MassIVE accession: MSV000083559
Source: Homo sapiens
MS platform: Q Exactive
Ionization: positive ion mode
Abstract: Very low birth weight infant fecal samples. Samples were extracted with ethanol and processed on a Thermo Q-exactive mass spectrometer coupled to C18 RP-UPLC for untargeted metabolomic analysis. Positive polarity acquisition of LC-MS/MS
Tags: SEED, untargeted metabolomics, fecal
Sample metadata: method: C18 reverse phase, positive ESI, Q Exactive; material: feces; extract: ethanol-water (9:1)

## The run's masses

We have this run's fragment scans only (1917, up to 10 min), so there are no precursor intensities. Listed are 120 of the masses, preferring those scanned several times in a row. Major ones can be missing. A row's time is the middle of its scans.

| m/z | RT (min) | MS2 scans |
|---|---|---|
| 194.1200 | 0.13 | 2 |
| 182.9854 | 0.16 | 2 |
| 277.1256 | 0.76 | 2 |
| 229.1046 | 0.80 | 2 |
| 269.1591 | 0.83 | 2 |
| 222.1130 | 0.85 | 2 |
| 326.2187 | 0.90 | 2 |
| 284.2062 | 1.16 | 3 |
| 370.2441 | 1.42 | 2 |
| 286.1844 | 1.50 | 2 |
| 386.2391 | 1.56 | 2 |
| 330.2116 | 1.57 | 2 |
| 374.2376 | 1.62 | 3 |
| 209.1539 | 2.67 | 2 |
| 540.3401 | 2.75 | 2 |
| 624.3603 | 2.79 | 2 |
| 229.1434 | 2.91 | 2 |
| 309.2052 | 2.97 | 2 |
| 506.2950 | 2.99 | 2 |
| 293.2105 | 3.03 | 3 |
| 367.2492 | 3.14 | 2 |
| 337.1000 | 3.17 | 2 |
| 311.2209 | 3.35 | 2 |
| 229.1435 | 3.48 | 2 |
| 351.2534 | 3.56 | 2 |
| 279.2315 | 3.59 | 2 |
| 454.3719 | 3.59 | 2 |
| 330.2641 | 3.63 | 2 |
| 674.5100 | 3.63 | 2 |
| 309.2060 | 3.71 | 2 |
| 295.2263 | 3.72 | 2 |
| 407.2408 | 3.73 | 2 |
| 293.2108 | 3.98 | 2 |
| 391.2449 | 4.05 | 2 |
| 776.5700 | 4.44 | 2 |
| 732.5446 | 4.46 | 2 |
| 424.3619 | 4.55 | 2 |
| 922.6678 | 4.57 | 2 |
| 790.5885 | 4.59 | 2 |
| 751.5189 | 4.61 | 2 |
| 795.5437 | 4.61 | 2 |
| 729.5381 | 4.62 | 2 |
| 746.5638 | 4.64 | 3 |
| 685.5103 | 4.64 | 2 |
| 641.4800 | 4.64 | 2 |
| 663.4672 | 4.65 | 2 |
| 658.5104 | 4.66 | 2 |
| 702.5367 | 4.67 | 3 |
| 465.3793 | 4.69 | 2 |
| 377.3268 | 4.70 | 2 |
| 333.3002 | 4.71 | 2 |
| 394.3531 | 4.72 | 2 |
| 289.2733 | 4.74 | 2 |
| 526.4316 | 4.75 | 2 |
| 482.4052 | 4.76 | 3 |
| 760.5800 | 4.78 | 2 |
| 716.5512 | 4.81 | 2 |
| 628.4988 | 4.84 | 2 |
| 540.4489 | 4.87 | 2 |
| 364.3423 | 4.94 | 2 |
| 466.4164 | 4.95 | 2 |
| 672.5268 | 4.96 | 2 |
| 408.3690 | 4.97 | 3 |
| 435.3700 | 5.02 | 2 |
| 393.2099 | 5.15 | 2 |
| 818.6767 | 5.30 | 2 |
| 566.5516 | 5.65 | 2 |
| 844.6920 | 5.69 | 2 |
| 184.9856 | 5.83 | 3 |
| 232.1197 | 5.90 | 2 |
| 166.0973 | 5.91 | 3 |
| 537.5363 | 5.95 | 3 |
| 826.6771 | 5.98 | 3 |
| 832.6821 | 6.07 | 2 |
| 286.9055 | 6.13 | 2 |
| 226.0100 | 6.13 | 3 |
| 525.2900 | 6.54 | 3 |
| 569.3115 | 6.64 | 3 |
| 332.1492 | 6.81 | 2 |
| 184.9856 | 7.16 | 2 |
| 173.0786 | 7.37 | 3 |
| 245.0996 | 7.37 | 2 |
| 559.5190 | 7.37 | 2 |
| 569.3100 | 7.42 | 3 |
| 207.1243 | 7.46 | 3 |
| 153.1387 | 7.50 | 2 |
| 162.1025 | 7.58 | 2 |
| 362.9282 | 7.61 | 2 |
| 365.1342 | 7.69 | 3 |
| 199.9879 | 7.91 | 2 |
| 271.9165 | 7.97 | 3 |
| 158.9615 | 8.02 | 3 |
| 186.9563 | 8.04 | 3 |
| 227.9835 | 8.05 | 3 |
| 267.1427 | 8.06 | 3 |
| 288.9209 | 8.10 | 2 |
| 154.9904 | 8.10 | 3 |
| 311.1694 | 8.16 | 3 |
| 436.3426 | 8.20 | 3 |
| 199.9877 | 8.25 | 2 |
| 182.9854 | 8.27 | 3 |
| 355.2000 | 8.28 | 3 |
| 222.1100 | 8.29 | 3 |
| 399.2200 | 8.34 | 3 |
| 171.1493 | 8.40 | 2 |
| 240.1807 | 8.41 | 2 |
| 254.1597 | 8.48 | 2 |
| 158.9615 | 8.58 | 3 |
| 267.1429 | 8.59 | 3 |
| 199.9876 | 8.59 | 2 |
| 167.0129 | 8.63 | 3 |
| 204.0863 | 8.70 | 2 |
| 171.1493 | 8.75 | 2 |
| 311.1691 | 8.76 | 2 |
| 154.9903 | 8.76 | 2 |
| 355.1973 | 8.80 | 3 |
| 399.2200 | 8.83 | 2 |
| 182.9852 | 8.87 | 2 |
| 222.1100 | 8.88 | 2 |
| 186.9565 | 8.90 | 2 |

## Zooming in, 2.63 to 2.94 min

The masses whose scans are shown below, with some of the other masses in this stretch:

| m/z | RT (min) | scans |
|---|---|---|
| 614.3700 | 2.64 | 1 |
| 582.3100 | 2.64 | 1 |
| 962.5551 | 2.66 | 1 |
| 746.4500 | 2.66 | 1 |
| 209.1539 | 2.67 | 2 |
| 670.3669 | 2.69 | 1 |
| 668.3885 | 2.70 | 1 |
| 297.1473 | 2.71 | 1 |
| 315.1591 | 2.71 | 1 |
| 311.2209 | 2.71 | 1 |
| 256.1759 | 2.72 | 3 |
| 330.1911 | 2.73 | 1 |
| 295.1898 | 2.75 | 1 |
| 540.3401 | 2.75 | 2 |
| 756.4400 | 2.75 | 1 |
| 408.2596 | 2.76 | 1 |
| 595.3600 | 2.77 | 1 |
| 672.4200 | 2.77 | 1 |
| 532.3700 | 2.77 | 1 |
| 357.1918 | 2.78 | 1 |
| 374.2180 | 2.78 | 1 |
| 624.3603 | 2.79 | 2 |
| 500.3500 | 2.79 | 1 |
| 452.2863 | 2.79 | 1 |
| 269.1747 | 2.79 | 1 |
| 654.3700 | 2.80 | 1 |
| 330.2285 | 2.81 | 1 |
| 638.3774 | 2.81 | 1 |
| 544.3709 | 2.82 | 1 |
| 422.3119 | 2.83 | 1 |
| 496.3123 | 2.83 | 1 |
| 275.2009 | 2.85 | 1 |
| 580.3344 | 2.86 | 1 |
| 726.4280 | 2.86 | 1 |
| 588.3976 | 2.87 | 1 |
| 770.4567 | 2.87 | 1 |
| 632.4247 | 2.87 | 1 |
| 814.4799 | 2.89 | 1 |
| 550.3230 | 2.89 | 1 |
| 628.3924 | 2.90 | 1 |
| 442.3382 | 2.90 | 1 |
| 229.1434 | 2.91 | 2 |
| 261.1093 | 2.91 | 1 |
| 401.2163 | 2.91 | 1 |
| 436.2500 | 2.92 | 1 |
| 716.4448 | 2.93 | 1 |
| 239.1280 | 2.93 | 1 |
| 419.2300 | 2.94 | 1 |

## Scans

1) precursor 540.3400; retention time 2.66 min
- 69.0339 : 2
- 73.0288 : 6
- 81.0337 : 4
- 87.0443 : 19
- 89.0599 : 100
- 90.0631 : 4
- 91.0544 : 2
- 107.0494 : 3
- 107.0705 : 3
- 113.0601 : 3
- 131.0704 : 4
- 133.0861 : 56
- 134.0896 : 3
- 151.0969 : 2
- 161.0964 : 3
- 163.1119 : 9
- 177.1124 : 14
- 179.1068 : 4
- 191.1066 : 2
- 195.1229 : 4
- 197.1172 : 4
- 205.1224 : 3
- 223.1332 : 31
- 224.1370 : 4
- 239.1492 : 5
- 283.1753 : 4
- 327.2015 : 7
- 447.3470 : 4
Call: Small ions: 89.0599 C4H9O2+, 87.0443 C4H7O2+, 73.0288 C3H5O2+. Candidate ion formulas, none certain: C25H50NO11+, score 0.15. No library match.

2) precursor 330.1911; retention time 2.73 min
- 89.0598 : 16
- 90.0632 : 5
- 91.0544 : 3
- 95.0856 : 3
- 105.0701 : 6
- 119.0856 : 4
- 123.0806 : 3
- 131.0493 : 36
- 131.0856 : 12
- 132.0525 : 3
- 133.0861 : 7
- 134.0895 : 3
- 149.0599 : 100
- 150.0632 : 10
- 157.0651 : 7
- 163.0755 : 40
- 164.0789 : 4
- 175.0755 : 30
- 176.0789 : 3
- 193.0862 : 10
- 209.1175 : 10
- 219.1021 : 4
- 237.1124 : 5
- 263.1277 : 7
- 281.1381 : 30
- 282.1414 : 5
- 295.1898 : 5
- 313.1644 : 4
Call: Tentative composition C16H28NO6+.

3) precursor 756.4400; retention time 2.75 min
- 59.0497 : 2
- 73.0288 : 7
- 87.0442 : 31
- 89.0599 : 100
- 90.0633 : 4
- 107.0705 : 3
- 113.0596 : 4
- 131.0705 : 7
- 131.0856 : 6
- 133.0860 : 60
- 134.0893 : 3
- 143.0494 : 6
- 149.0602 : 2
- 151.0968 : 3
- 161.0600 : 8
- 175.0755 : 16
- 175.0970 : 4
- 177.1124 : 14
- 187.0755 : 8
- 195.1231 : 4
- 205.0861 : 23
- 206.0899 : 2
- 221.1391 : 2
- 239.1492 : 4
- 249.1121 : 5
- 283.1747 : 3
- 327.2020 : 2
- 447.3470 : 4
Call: Small ions: 131.0856 C10H11+, 89.0599 C4H9O2+, 87.0442 C4H7O2+, 73.0288 C3H5O2+. Candidate ion formulas, none certain: C35H66NO16+, score 0.16. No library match.

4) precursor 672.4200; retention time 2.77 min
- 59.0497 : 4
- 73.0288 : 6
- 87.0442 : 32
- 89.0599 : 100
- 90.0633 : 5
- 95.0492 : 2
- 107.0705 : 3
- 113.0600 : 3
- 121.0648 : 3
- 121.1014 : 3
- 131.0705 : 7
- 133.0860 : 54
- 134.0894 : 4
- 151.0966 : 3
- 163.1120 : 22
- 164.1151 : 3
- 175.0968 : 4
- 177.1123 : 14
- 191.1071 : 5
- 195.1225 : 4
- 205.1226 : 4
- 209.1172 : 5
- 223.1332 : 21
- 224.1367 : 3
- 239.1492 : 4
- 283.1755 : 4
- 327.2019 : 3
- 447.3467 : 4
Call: Small ions: 89.0599 C4H9O2+, 87.0442 C4H7O2+, 73.0288 C3H5O2+. No confident formula. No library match.

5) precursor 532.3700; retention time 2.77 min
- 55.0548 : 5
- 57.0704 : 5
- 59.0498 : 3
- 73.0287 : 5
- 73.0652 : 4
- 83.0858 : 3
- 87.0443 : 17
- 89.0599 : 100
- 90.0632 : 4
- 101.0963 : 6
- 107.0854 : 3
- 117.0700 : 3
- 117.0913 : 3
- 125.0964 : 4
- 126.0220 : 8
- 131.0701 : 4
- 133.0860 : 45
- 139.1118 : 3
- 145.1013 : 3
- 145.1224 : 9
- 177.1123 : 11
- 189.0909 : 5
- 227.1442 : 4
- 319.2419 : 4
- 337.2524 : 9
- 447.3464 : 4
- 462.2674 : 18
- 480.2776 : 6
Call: Assigned product ions: 145.1224 C8H17O2+, 89.0599 C4H9O2+, 87.0443 C4H7O2+. [M+NH4]+ of C24H50O11; best candidate, uncertain: CCCCOCCOCCOCCOCCOCCOCCOCCOCCOCCOCCO. Likely class: Organooxygen compounds.
Chance of each structure for C24H50O11 [M+NH4]+: 0.60 CCCCOCCOCCOCCOCCOCCOCCOCCOCCOCCOCCO | 0.40 none of these

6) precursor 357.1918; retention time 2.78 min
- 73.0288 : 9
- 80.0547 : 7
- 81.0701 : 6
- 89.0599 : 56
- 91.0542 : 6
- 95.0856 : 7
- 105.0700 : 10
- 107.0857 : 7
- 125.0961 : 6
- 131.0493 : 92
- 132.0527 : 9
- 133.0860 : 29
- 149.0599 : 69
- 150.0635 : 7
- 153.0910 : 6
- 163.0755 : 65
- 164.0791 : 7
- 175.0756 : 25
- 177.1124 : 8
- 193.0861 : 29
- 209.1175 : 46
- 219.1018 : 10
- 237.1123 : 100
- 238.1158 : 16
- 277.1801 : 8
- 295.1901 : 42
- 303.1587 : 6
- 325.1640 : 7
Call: Small ions: 107.0857 C8H11+, 105.0700 C8H9+, 95.0856 C7H11+, 89.0599 C4H9O2+, 73.0288 C3H5O2+. No confident formula. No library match.

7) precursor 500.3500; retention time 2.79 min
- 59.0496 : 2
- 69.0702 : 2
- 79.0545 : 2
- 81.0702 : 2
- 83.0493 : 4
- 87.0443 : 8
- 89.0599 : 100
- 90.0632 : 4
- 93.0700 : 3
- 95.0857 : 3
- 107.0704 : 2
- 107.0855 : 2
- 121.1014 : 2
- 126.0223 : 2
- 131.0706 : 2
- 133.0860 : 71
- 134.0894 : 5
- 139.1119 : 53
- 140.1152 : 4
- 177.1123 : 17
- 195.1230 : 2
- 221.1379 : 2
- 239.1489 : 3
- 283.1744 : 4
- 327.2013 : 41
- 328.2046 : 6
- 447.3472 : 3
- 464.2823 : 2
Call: Small ions: 89.0599 C4H9O2+, 87.0443 C4H7O2+. No confident formula. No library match.

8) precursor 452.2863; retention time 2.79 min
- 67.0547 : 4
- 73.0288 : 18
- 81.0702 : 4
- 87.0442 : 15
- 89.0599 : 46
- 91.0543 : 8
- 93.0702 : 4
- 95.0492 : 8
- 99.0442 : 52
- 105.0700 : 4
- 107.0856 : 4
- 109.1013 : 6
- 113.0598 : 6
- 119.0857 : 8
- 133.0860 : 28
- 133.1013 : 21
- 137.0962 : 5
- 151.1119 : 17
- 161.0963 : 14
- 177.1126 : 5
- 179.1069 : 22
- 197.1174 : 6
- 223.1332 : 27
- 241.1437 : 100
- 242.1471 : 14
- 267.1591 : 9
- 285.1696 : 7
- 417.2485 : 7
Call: Small ions: 119.0857 C9H11+, 91.0543 C7H7+, 89.0599 C4H9O2+, 87.0442 C4H7O2+, 73.0288 C3H5O2+. No confident formula. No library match.

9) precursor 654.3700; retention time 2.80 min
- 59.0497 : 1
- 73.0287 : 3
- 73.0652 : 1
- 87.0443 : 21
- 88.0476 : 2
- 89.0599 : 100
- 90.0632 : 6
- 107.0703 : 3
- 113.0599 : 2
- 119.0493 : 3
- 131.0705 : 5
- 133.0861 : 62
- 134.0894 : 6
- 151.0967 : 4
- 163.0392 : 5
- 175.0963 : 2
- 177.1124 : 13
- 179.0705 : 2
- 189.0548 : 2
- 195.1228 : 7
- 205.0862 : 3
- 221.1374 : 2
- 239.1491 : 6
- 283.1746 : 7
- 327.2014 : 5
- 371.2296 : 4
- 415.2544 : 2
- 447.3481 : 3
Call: Small ions: 89.0599 C4H9O2+, 87.0443 C4H7O2+. Candidate ion formulas, none certain: C30H56NO14+, score 0.27. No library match.

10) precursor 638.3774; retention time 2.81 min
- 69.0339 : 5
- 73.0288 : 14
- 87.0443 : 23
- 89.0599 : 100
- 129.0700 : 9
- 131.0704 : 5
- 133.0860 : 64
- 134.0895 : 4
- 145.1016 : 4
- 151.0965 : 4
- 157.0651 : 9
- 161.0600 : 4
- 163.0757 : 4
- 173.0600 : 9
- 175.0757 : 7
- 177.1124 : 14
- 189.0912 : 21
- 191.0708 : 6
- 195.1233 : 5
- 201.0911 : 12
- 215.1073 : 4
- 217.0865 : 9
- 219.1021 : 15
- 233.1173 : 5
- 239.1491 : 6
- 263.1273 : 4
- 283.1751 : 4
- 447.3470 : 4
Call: Small ions: 129.0700 C10H9+, 89.0599 C4H9O2+, 87.0443 C4H7O2+, 73.0288 C3H5O2+. No confident formula. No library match.

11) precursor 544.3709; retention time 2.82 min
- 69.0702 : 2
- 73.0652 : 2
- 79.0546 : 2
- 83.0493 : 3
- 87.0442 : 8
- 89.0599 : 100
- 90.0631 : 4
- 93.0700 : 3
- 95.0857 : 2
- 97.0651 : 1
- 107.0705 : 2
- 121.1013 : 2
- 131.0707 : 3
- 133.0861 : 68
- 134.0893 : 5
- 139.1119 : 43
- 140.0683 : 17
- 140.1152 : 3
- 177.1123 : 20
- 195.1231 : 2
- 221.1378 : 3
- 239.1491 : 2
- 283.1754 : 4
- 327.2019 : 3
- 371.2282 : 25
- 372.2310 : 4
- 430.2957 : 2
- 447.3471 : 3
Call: C25H54NO11+; most likely C25H50O11 as [M+NH4]+. No structure assigned.

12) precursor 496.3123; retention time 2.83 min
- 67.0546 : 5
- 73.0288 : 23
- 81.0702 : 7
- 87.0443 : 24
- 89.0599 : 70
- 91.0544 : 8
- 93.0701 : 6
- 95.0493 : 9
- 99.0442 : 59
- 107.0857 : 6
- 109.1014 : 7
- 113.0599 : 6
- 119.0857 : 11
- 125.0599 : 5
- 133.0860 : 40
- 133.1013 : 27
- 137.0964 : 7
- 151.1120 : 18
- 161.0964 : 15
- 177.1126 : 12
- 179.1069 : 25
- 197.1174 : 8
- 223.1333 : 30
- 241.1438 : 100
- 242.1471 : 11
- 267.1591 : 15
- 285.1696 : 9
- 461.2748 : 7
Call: Small ions: 119.0857 C9H11+, 91.0544 C7H7+, 89.0599 C4H9O2+, 87.0443 C4H7O2+, 73.0288 C3H5O2+. Candidate ion formulas, none certain: C23H46NO10+, score 0.45. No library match.

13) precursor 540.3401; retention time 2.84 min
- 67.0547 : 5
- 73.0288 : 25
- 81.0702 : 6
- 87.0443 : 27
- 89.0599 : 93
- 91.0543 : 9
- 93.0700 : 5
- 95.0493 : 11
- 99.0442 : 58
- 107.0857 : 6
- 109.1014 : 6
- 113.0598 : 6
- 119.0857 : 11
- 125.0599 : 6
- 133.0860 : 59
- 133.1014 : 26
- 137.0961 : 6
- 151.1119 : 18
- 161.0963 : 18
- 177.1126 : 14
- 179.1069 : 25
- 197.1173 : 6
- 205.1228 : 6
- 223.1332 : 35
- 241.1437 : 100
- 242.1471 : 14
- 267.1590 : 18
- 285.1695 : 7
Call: Small ions: 119.0857 C9H11+, 91.0543 C7H7+, 89.0599 C4H9O2+, 87.0443 C4H7O2+, 73.0288 C3H5O2+. Candidate ion formulas, none certain: C25H50NO11+, score 0.08. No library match.

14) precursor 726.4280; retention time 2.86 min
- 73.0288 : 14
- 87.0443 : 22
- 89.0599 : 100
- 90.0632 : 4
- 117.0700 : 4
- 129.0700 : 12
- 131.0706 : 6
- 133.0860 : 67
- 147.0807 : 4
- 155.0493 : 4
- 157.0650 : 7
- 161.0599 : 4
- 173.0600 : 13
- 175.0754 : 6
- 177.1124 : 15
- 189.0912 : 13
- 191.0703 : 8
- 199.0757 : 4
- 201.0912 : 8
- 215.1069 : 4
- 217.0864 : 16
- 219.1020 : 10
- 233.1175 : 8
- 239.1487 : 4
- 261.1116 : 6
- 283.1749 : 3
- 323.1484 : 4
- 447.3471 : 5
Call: Small ions: 129.0700 C10H9+, 89.0599 C4H9O2+, 87.0443 C4H7O2+, 73.0288 C3H5O2+. Candidate ion formulas, none certain: C34H64NO15+, score 0.22. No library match.

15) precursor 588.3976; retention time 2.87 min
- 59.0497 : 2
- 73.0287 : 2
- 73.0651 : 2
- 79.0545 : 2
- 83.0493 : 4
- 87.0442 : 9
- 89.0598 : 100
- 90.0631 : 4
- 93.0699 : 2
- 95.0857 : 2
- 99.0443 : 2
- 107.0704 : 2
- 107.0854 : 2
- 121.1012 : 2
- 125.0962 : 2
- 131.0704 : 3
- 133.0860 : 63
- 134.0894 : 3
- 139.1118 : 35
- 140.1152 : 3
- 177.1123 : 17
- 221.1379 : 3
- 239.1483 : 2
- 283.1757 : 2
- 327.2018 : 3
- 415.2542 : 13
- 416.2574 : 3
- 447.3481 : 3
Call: Fragment formulas: 415.2542 C18H39O10+, 139.1118 C9H15O+, 89.0598 C4H9O2+, 87.0442 C4H7O2+. C27H58NO12+; most likely C27H54O12 as [M+NH4]+. No structure assigned.
Chance of each structure for C27H54O12 [M+NH4]+: 0.18 CC(C)OCCOCCOCCOCCOCCOCCOCCOCCOCCOCC(=O)OC(C)(C)C | 0.82 none of these

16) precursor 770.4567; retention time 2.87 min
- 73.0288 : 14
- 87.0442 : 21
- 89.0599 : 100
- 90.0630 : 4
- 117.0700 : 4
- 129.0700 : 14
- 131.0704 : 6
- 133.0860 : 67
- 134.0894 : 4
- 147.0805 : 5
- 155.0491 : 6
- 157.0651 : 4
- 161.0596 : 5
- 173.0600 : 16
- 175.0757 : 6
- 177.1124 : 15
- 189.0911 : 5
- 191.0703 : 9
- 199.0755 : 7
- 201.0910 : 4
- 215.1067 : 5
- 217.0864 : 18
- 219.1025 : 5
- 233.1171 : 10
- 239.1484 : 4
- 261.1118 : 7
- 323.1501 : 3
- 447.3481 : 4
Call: Small ions: 129.0700 C10H9+, 89.0599 C4H9O2+, 87.0442 C4H7O2+, 73.0288 C3H5O2+. No confident formula. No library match.

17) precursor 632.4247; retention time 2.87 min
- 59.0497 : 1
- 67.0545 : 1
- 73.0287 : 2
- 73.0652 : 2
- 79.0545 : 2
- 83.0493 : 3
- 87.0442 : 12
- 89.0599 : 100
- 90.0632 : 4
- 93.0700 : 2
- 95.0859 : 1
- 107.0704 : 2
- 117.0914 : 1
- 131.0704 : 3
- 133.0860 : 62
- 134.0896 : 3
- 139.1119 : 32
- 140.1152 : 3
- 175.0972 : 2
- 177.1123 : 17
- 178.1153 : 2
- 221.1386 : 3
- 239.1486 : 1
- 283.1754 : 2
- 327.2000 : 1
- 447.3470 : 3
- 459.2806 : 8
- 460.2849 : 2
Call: C29H62NO13+; most likely C29H58O13 as [M+NH4]+. No structure assigned.
Chance of each structure for C29H58O13 [M+NH4]+: 0.22 C=CCOCCOCCOCCOCCOCCOCCOCCOCCOCCOCCOCCOCCOCC | 0.78 none of these

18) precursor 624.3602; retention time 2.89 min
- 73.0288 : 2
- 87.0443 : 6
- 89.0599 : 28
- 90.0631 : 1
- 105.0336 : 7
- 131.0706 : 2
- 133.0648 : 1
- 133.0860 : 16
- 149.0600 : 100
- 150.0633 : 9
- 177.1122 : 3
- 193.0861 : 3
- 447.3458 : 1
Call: C29H54NO13+; most likely C29H50O13 as [M+NH4]+. No structure assigned.
Chance of each structure for C29H50O13 [M+NH4]+: 0.21 O=C(OCCOCCOCCOCCOCCOCCOCCOCCOCCOCCOCCO)c1ccccc1 (in silico) | 0.79 none of these

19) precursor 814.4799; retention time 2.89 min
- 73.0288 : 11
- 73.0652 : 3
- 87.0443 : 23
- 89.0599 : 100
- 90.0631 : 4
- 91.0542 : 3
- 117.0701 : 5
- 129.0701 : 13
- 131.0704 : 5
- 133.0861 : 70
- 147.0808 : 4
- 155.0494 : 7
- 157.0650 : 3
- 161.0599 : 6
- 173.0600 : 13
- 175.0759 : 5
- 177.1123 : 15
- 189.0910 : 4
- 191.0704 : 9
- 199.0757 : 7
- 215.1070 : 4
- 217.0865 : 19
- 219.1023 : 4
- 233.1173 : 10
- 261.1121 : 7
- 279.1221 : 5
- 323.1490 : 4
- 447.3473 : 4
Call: Small ions: 129.0701 C10H9+, 117.0701 C9H9+, 89.0599 C4H9O2+, 87.0443 C4H7O2+, 73.0288 C3H5O2+. No confident formula. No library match.

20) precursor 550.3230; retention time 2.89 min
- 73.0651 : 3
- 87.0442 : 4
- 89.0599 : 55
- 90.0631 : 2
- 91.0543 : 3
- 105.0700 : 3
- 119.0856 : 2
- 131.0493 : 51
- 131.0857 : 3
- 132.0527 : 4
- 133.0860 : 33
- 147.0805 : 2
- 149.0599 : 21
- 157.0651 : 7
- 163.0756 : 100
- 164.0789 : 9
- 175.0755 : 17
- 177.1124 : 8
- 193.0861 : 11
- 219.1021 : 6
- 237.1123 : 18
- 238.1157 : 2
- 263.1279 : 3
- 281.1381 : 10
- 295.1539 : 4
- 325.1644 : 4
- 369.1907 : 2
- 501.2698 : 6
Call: C26H48NO11+; most likely C26H44O11 as [M+NH4]+. No structure assigned.

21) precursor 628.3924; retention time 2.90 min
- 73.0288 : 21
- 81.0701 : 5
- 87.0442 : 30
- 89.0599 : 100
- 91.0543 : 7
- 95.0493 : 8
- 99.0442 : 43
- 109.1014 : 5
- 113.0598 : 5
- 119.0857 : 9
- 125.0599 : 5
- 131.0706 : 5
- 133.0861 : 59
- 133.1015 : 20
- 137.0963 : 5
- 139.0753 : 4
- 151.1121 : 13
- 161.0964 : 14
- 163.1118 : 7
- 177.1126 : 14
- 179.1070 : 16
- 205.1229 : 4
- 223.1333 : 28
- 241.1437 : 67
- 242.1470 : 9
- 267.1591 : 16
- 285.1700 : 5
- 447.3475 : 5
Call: Small ions: 119.0857 C9H11+, 91.0543 C7H7+, 89.0599 C4H9O2+, 87.0442 C4H7O2+, 73.0288 C3H5O2+. No confident formula. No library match.

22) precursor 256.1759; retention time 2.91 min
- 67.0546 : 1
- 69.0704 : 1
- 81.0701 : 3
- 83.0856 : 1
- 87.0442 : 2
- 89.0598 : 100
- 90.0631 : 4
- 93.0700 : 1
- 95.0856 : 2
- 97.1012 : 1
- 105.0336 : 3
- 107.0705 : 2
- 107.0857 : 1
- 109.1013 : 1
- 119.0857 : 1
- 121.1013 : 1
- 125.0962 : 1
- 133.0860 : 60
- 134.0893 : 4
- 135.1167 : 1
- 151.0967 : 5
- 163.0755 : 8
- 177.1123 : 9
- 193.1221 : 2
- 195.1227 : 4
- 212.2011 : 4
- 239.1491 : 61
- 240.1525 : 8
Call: Precursor loses NH3 to 239.1491. [M+NH4]+ of C10H22O6, probably pentaethylene glycol, OCCOCCOCCOCCOCCO. Likely class: Organooxygen compounds.
Chance of each structure for C10H22O6 [M+NH4]+: 0.90 pentaethylene glycol, OCCOCCOCCOCCOCCO | 0.10 none of these

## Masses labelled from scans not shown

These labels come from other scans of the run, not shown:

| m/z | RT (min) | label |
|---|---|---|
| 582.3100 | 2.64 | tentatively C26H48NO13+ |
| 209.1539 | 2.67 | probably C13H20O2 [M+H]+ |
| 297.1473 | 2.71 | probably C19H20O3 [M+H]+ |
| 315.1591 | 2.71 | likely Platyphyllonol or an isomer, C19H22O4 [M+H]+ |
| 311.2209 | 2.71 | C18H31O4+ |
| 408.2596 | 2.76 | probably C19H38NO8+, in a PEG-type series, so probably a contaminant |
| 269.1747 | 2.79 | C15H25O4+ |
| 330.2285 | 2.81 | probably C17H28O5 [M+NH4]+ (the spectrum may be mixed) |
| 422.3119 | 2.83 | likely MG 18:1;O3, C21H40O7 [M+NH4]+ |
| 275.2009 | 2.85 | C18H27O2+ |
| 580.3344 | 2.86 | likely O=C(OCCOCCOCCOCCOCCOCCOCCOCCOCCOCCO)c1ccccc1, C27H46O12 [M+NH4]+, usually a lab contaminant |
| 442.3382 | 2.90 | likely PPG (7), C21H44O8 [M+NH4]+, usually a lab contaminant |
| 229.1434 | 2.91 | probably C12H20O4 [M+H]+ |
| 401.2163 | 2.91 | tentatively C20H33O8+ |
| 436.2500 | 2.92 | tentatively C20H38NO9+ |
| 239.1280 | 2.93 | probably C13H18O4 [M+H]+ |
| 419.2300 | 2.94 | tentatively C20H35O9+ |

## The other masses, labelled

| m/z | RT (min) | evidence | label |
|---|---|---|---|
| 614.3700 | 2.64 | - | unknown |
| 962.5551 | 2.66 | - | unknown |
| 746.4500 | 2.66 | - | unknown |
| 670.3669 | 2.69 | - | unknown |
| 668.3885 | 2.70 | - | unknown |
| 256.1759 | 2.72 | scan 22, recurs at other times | likely pentaethylene glycol, C10H22O6 [M+NH4]+, usually a lab contaminant (perhaps background, or a peak's tail) |
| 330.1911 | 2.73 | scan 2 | tentatively C16H28NO6+ |
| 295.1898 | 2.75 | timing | probably [M+H-H2O]+ of the molecule that gives 330.2285 (C17H28O5) |
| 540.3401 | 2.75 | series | likely a PEG-type polymer or detergent, in a series 44.026 Da apart in neutral mass |
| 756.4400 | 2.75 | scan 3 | unknown |
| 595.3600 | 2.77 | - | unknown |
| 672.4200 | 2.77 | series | likely a PEG-type polymer or detergent, in a series 44.026 Da apart in neutral mass |
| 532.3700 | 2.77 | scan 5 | tentatively CCCCOCCOCCOCCOCCOCCOCCOCCOCCOCCOCCO, C24H50O11 [M+NH4]+, usually a lab contaminant |
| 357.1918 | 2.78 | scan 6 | unknown |
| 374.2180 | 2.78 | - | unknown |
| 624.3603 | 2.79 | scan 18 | probably C29H50O13 [M+NH4]+ |
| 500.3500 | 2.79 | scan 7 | unknown |
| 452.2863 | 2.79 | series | likely a PEG-type polymer or detergent, in a series 44.026 Da apart in neutral mass |
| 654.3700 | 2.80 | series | likely a PEG-type polymer or detergent, in a series 44.026 Da apart in neutral mass |
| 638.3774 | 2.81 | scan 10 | unknown |
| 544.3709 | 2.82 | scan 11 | probably C25H50O11 [M+NH4]+ |
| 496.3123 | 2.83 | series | likely a PEG-type polymer or detergent, in a series 44.026 Da apart in neutral mass |
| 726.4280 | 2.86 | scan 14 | unknown |
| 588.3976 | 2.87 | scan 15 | probably C27H54O12 [M+NH4]+ |
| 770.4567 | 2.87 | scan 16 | unknown |
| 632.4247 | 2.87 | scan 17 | probably C29H58O13 [M+NH4]+ |
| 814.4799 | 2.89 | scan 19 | unknown |
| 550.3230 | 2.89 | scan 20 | probably C26H44O11 [M+NH4]+ |
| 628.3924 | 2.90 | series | likely a PEG-type polymer or detergent, in a series 44.026 Da apart in neutral mass |
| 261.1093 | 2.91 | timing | probably [M+Na]+ of the molecule that gives 239.1280 (C13H18O4) |
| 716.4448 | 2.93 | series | likely a PEG-type polymer or detergent, in a series 44.026 Da apart in neutral mass |

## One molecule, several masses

- At 2.81 min, 2 masses probably come from one molecule, C17H28O5: 330.2285 [M+NH4]+ and 295.1898 [M+H-H2O]+.
- At 2.93 min, 2 masses probably come from one molecule, C13H18O4: 239.1280 [M+H]+ and 261.1093 [M+Na]+.